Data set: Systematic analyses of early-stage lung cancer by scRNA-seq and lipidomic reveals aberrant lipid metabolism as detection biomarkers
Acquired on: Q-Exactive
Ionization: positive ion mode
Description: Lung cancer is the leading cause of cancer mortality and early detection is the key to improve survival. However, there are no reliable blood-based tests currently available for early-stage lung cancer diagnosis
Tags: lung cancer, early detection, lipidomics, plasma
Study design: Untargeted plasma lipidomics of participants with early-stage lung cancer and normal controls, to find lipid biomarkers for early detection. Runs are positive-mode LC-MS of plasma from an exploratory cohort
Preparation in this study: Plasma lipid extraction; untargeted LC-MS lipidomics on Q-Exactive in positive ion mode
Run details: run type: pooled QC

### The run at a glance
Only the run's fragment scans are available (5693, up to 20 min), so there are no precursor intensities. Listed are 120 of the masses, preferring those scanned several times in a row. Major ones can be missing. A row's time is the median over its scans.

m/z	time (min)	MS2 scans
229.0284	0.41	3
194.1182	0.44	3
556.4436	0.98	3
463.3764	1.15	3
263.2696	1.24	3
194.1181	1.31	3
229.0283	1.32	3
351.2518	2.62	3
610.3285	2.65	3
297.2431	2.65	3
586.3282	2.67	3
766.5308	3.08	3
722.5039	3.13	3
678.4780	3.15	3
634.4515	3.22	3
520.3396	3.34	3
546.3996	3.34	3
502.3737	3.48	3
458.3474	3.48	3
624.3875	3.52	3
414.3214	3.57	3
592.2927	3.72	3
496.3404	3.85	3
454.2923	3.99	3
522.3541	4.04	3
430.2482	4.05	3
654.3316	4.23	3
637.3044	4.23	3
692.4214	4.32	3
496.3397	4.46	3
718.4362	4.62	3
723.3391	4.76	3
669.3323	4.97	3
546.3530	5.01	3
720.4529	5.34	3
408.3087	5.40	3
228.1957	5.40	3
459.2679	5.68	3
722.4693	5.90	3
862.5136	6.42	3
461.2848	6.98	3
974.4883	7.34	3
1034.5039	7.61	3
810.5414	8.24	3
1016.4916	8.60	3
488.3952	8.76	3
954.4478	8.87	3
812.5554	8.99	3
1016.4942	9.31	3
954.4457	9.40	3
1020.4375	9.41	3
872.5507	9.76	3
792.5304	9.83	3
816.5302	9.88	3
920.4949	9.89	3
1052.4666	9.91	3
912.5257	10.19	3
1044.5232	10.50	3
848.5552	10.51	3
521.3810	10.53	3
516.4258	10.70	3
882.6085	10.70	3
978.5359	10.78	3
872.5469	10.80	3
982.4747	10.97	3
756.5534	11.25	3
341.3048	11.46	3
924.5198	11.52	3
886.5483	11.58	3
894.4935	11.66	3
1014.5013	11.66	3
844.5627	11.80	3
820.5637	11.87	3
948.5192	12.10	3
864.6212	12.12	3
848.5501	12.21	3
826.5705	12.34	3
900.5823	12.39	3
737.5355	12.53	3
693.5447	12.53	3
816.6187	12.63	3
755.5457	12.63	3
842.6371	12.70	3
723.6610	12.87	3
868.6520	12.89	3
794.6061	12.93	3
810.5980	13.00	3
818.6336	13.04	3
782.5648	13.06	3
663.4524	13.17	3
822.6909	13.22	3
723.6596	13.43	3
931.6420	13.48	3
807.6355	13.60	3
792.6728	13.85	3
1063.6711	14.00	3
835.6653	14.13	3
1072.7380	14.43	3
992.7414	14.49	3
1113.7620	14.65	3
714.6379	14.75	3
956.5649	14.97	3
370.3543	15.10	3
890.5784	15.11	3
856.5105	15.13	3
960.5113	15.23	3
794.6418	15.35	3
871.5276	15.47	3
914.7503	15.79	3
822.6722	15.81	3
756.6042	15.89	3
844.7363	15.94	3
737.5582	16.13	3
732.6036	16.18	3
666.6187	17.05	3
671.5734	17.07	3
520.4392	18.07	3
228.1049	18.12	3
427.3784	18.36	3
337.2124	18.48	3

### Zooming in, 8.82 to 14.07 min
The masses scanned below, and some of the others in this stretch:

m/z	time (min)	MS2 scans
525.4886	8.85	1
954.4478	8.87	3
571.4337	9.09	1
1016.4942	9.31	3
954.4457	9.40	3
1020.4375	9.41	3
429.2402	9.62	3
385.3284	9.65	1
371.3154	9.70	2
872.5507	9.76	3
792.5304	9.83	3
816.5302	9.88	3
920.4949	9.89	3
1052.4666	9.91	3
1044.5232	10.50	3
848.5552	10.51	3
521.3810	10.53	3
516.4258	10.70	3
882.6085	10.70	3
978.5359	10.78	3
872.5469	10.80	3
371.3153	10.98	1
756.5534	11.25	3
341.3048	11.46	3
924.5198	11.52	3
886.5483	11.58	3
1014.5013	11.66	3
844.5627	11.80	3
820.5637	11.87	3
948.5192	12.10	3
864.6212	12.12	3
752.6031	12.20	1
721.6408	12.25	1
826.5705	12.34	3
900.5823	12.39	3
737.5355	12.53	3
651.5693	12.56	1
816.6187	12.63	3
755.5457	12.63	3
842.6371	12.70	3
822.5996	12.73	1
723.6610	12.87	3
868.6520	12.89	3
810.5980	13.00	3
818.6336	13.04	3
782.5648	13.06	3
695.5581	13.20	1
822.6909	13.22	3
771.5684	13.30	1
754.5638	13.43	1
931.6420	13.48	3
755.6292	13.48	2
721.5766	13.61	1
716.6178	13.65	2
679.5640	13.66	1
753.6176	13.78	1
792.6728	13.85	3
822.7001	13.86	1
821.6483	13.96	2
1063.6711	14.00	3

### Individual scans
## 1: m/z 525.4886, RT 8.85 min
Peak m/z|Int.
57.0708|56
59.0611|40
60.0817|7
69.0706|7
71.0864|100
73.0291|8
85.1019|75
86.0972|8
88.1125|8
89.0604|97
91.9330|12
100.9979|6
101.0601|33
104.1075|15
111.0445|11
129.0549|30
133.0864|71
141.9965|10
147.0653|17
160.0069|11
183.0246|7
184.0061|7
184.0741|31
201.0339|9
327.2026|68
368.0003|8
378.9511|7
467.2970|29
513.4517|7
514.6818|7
Fragments with one fitting formula: 104.1075 C5H14NO+, 89.0604 C4H9O2+, 88.1125 C5H14N+, 86.0972 C5H12N+, 85.1019 C6H13+, 73.0291 C3H5O2+, 71.0864 C5H11+, 69.0706 C5H9+, 60.0817 C3H10N+, 59.0611 C2H7N2+, 57.0708 C4H9+. Often a marker: 104.1075 (choline), 89.0604 (polyethylene glycol unit); isomers are possible. No confident formula. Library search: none.

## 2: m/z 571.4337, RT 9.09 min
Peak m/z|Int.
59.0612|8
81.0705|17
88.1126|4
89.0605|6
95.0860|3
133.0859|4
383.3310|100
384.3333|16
Tentative composition C36H59O5+. Confidence 0.60.
Peaks:
  m/z 383.3310 C27H43O+
  m/z 81.0705 C6H9+
Candidates for C36H58O5 [M+H]+, with the chance of each:
  CC(C)CCCC(C)C1CCC2C3C(=O)C=C4CC(OC(=O)CCCCCCCC(=O)O)CCC4(C)C3CCC12C 0.46
  other 0.54

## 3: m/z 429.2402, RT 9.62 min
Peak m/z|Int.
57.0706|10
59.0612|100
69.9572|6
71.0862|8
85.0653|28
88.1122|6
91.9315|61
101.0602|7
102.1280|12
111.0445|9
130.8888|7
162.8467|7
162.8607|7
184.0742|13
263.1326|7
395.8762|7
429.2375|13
Tentative composition C24H38KO4+. A better scan would help confirm this. Much of the strong signal is not assigned to this ion.

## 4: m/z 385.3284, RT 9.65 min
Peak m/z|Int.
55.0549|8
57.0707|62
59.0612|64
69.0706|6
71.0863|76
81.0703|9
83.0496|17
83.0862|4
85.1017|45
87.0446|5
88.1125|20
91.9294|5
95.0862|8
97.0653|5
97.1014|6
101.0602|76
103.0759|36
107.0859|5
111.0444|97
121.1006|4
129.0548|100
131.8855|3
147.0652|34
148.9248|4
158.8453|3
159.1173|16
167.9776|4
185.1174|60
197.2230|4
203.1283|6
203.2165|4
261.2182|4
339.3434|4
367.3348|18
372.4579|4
Ion C23H45O4+, likely [M+H]+ of C23H44O4; structure open. Confidence 0.77.
Peaks:
  m/z 203.1283 C10H19O4+
  m/z 185.1174 C10H17O3+
  m/z 159.1173 C12H15+
  m/z 147.0652 C6H11O4+
  m/z 129.0548 C6H9O3+
  m/z 111.0444 C6H7O2+
  m/z 107.0859 C8H11+
  m/z 103.0759 C5H11O2+
  m/z 101.0602 C5H9O2+
  m/z 97.1014 C7H13+
  m/z 97.0653 C6H9O+
  m/z 95.0862 C7H11+
  m/z 87.0446 C4H7O2+
  m/z 85.1017 C6H13+
  m/z 83.0862 C6H11+
  m/z 83.0496 C5H7O+
  m/z 81.0703 C6H9+
  m/z 71.0863 C5H11+
  m/z 69.0706 C5H9+
  m/z 57.0707 C4H9+
  m/z 55.0549 C4H7+
Candidates for C23H44O4 [M+H]+, with the chance of each:
  CCCCCCCCCCCCCOC(=O)CCCCC(=O)OCC(C)C (in silico) 0.08
  CCCCCCCCCCCCCOC(=O)CCCCC(=O)OCCCC (in silico) 0.03
  other 0.89

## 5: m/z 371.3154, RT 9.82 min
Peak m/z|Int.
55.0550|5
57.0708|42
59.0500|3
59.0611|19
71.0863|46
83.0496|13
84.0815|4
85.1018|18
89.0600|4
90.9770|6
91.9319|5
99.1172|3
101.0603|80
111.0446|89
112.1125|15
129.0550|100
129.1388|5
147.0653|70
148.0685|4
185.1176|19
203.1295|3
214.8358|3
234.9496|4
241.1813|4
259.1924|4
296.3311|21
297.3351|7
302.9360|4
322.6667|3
[M+H]+ of C22H42O4; probably Di(2-ethylhexyl) adipate, CCCCC(CC)COC(=O)CCCCC(=O)OCC(CC)CCCC or a near isomer. Confidence 0.87. Class: Fatty Acyls.
Peaks:
  m/z 259.1924 C14H27O4+
  m/z 241.1813 C14H25O3+
  m/z 185.1176 C10H17O3+
  m/z 147.0653 C6H11O4+
  m/z 129.0550 C6H9O3+
  m/z 111.0446 C6H7O2+
  m/z 101.0603 C5H9O2+
  m/z 85.1018 C6H13+
  m/z 83.0496 C5H7O+
  m/z 71.0863 C5H11+
  m/z 57.0708 C4H9+
  m/z 55.0550 C4H7+
Candidates for C22H42O4 [M+H]+, with the chance of each:
  Di(2-ethylhexyl) adipate, CCCCC(CC)COC(=O)CCCCC(=O)OCC(CC)CCCC 0.43
  other 0.57

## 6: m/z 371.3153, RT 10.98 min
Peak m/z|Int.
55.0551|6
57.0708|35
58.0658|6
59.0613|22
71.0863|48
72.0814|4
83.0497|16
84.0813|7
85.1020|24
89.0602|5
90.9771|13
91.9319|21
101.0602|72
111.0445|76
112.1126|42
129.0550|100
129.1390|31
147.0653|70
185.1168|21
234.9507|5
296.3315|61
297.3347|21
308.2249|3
[M+H]+ of C22H42O4; probably Di(2-ethylhexyl) adipate, CCCCC(CC)COC(=O)CCCCC(=O)OCC(CC)CCCC or a near isomer. Confidence 0.88. Class: Fatty Acyls.
Peaks:
  m/z 185.1168 C10H17O3+
  m/z 147.0653 C6H11O4+
  m/z 129.0550 C6H9O3+
  m/z 111.0445 C6H7O2+
  m/z 101.0602 C5H9O2+
  m/z 85.1020 C6H13+
  m/z 83.0497 C5H7O+
  m/z 71.0863 C5H11+
  m/z 57.0708 C4H9+
  m/z 55.0551 C4H7+
Candidates for C22H42O4 [M+H]+, with the chance of each:
  Di(2-ethylhexyl) adipate, CCCCC(CC)COC(=O)CCCCC(=O)OCC(CC)CCCC 0.41
  other 0.59

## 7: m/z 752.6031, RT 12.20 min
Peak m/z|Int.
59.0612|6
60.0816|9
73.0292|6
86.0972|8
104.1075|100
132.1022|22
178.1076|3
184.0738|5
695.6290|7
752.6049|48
Tentative composition C44H82NO8+.
Peaks:
  m/z 752.6049 precursor
  m/z 132.1022 C6H14NO2+
  m/z 104.1075 C5H14NO+
  m/z 86.0972 C5H12N+
  m/z 73.0292 C3H5O2+
  m/z 60.0816 C3H10N+

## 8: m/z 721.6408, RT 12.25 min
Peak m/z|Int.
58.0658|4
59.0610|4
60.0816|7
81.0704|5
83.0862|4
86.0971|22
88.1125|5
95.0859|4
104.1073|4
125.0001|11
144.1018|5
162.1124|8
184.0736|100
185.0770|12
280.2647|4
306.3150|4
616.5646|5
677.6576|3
Fragments with one fitting formula: 86.0971 C5H12N+, 60.0816 C3H10N+. No confident formula. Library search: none.

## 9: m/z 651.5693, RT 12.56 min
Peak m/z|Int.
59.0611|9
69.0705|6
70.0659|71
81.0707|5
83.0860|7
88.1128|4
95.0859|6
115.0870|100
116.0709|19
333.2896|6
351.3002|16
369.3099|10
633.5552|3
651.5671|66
Ion C39H75N2O5+, likely [M+H]+ of C39H74N2O5; structure open. Confidence 0.97.
Peaks:
  m/z 651.5671 precursor
  m/z 351.3002 C21H39N2O2+
  m/z 333.2896 C21H37N2O+
  m/z 116.0709 C5H10NO2+
  m/z 115.0870 C5H11N2O+
  m/z 95.0859 C7H11+
  m/z 83.0860 C6H11+
  m/z 81.0707 C6H9+
  m/z 70.0659 C4H8N+
  m/z 69.0705 C5H9+
  m/z 59.0611 C2H7N2+
Candidates for C39H74N2O5 [M+H]+, with the chance of each:
  CCCCCCCCC=CCCCCCCCC(=O)OC(CCCCCCCCCCCCC)CC(=O)NC(CCCN)C(=O)O (in silico) 0.12
  CCCCCCCCC=CCCCCCCCC(=O)OC(CCCCCCCC)CCCCCCC(=O)NC(CCCN)C(=O)O 0.08
  CCCCCCC=CCCCCCCCC(=O)OC(CCCCCCCCC)CCCCCCCC(=O)NC(CCCN)C(=O)O 0.05
  other 0.75

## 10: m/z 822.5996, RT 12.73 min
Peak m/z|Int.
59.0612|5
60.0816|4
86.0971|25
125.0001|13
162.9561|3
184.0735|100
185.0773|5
Composition C47H85NO8P+; not identified further. Confidence 0.99.
Peaks:
  m/z 125.0001 C2H6O4P+
  m/z 86.0971 C5H12N+
  m/z 60.0816 C3H10N+

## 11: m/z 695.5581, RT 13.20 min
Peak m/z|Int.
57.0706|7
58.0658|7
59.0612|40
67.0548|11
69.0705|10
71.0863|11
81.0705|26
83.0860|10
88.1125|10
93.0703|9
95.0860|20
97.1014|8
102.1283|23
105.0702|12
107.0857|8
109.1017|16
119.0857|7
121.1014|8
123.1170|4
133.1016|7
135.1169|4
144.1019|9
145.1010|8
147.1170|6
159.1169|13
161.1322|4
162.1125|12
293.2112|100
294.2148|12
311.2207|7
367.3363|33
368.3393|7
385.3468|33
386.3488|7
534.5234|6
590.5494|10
Fragments with one fitting formula: 159.1169 C12H15+, 147.1170 C11H15+, 145.1010 C11H13+, 133.1016 C10H13+, 121.1014 C9H13+, 119.0857 C9H11+, 109.1017 C8H13+, 107.0857 C8H11+, 105.0702 C8H9+, 102.1283 C6H16N+, 97.1014 C7H13+, 95.0860 C7H11+, 93.0703 C7H9+, 88.1125 C5H14N+, 83.0860 C6H11+, 81.0705 C6H9+, 71.0863 C5H11+, 69.0705 C5H9+, 67.0548 C5H7+, 59.0612 C2H7N2+, 58.0658 C3H8N+, 57.0706 C4H9+. Candidate ion formulas, none certain: C40H75N2O7+, score 0.15. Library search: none.

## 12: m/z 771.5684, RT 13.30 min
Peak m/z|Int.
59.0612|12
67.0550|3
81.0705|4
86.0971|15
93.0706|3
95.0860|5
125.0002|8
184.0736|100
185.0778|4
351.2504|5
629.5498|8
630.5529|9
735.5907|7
Tentative composition C42H80N2O8P+. Confidence 0.57.
Peaks:
  m/z 125.0002 C2H6O4P+
  m/z 95.0860 C7H11+
  m/z 86.0971 C5H12N+
  m/z 59.0612 C2H7N2+

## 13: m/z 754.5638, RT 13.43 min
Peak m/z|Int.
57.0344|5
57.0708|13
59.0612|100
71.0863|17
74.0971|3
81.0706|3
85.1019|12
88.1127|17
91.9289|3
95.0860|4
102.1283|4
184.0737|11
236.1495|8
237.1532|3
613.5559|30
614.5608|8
Level 3: DGTS 36:7 | C46H75NO7 | [M+H]+.
Peaks:
  m/z 613.5559 C41H73O3+
  m/z 236.1495 C10H22NO5+
  m/z 88.1127 C5H14N+
  m/z 85.1019 C6H13+
  m/z 71.0863 C5H11+
  m/z 57.0708 C4H9+
  m/z 57.0344 C3H5O+

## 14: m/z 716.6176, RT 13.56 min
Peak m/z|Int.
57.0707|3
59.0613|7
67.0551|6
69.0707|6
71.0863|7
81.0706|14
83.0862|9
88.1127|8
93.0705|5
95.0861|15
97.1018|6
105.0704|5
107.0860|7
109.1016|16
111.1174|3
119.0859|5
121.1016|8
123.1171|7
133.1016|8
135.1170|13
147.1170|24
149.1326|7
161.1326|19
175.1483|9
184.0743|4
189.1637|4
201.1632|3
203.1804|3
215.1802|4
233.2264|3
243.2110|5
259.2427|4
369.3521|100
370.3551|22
A weak lead: CE 18:1;O3, C45H78O5, [M+NH4]+. A better scan would help confirm this. Confidence 0.64.
Peaks:
  m/z 369.3521 C27H45+
  m/z 243.2110 C18H27+
  m/z 189.1637 C14H21+
  m/z 175.1483 C13H19+
  m/z 161.1326 C12H17+
  m/z 149.1326 C11H17+
  m/z 147.1170 C11H15+
  m/z 135.1170 C10H15+
  m/z 133.1016 C10H13+
  m/z 123.1171 C9H15+
  m/z 121.1016 C9H13+
  m/z 119.0859 C9H11+
  m/z 109.1016 C8H13+
  m/z 107.0860 C8H11+
  m/z 105.0704 C8H9+
  m/z 97.1018 C7H13+
  m/z 95.0861 C7H11+
  m/z 93.0705 C7H9+
  m/z 83.0862 C6H11+
  m/z 81.0706 C6H9+
  m/z 71.0863 C5H11+
  m/z 69.0707 C5H9+
  m/z 67.0551 C5H7+

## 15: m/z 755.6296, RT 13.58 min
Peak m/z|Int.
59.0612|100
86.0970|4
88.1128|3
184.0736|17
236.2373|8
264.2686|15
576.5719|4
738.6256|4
Fragments with one fitting formula: 59.0612 C2H7N2+. Candidate ion formulas, none certain: C47H83N2O5+, score 0.08. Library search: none.

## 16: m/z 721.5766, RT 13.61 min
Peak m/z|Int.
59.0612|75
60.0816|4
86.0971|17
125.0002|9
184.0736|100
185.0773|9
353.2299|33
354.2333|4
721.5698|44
Elutes with scan 14, and together they fit one molecule, C45H78O5, as [M+NH4]+ there and [M+Na]+ here. Without that clue: Fragments with one fitting formula: 86.0971 C5H12N+, 59.0612 C2H7N2+. No confident formula. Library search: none.

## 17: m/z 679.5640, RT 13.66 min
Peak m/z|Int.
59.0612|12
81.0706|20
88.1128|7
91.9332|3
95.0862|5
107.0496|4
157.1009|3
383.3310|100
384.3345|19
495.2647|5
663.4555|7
Fragments with one fitting formula: 88.1128 C5H14N+, 81.0706 C6H9+, 59.0612 C2H7N2+. No confident formula. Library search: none.

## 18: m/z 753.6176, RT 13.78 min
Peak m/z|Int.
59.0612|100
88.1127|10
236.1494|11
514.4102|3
Fragments with one fitting formula: 88.1127 C5H14N+, 59.0612 C2H7N2+. No confident formula. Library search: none.

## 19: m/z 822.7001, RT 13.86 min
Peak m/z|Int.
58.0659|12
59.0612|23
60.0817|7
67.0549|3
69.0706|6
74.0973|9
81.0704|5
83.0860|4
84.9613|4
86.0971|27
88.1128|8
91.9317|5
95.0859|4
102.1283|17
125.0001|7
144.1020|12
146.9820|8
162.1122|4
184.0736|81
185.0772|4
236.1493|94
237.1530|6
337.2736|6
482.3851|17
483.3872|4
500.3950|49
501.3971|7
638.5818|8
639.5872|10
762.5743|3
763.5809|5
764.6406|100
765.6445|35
Fragments with one fitting formula: 102.1283 C6H16N+, 88.1128 C5H14N+, 86.0971 C5H12N+, 74.0973 C4H12N+, 69.0706 C5H9+, 60.0817 C3H10N+, 59.0612 C2H7N2+, 58.0659 C3H8N+. No confident formula. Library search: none.

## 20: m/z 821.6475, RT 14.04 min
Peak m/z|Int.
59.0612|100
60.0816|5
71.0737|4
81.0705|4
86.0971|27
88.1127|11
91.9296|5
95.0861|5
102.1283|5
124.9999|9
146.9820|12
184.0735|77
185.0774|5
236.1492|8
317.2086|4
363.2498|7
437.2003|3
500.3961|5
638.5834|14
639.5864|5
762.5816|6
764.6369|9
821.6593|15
Ion C46H91N2NaO6P+, likely [M+Na]+ of C46H91N2O6P; structure open. Confidence 0.90.
Peaks:
  m/z 821.6593 precursor
  m/z 762.5816 C43H82NNaO6P+
  m/z 146.9820 C2H5NaO4P+
  m/z 102.1283 C6H16N+
  m/z 95.0861 C7H11+
  m/z 88.1127 C5H14N+
  m/z 86.0971 C5H12N+
  m/z 60.0816 C3H10N+
  m/z 59.0612 C2H7N2+

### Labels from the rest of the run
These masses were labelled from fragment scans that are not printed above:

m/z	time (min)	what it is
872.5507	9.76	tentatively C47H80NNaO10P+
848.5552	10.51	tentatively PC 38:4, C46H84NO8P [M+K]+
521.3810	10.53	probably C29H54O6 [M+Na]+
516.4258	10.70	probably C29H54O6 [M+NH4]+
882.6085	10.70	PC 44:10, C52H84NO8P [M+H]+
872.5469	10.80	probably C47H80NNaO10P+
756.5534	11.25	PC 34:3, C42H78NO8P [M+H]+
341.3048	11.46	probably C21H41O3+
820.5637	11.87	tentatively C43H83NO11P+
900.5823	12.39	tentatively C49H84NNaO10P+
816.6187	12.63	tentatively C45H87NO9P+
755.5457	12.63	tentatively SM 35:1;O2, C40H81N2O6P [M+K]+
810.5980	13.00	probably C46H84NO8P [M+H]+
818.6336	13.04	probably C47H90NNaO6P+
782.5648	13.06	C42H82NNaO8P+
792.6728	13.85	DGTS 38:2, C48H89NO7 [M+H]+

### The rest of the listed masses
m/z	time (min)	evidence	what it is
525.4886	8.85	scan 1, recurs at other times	unknown (perhaps background, or a peak's tail)
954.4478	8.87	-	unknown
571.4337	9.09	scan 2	tentatively C36H59O5+
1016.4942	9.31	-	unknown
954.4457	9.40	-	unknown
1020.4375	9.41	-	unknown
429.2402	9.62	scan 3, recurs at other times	tentatively C24H38KO4+ (the spectrum may be mixed) (perhaps background, or a peak's tail)
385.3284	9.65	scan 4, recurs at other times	probably C23H44O4 [M+H]+ (perhaps background, or a peak's tail)
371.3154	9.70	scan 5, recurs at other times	likely Di(2-ethylhexyl) adipate or an isomer, C22H42O4 [M+H]+, usually a lab contaminant (perhaps background, or a peak's tail)
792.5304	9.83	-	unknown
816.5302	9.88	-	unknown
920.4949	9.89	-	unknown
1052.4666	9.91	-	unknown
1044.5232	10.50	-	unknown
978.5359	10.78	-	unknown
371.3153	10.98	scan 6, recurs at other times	likely Di(2-ethylhexyl) adipate or an isomer, C22H42O4 [M+H]+, usually a lab contaminant (perhaps background, or a peak's tail)
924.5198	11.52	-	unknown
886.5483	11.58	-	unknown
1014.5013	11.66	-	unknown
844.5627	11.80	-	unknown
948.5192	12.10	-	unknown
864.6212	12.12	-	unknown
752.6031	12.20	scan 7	tentatively C44H82NO8+
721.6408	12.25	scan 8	unknown
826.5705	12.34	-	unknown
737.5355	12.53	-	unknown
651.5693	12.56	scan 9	probably C39H74N2O5 [M+H]+
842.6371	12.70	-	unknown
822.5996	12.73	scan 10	C47H85NO8P+
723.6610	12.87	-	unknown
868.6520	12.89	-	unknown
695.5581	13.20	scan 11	unknown
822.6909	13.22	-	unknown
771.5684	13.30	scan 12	tentatively C42H80N2O8P+
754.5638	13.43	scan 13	DGTS 36:7, C46H75NO7 [M+H]+
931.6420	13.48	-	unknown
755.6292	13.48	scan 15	unknown
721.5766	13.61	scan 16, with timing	probably [M+Na]+ of the molecule that gives 716.6178 (tentatively CE 18:1;O3)
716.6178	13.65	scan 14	tentatively CE 18:1;O3, C45H78O5 [M+NH4]+
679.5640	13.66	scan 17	unknown
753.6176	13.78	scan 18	unknown
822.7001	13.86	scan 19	unknown
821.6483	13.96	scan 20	probably C46H91N2O6P [M+Na]+
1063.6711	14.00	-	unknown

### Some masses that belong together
- At 13.65 min, 2 masses probably come from one molecule, tentatively CE 18:1;O3 (C45H78O5): 716.6178 [M+NH4]+ and 721.5766 [M+Na]+.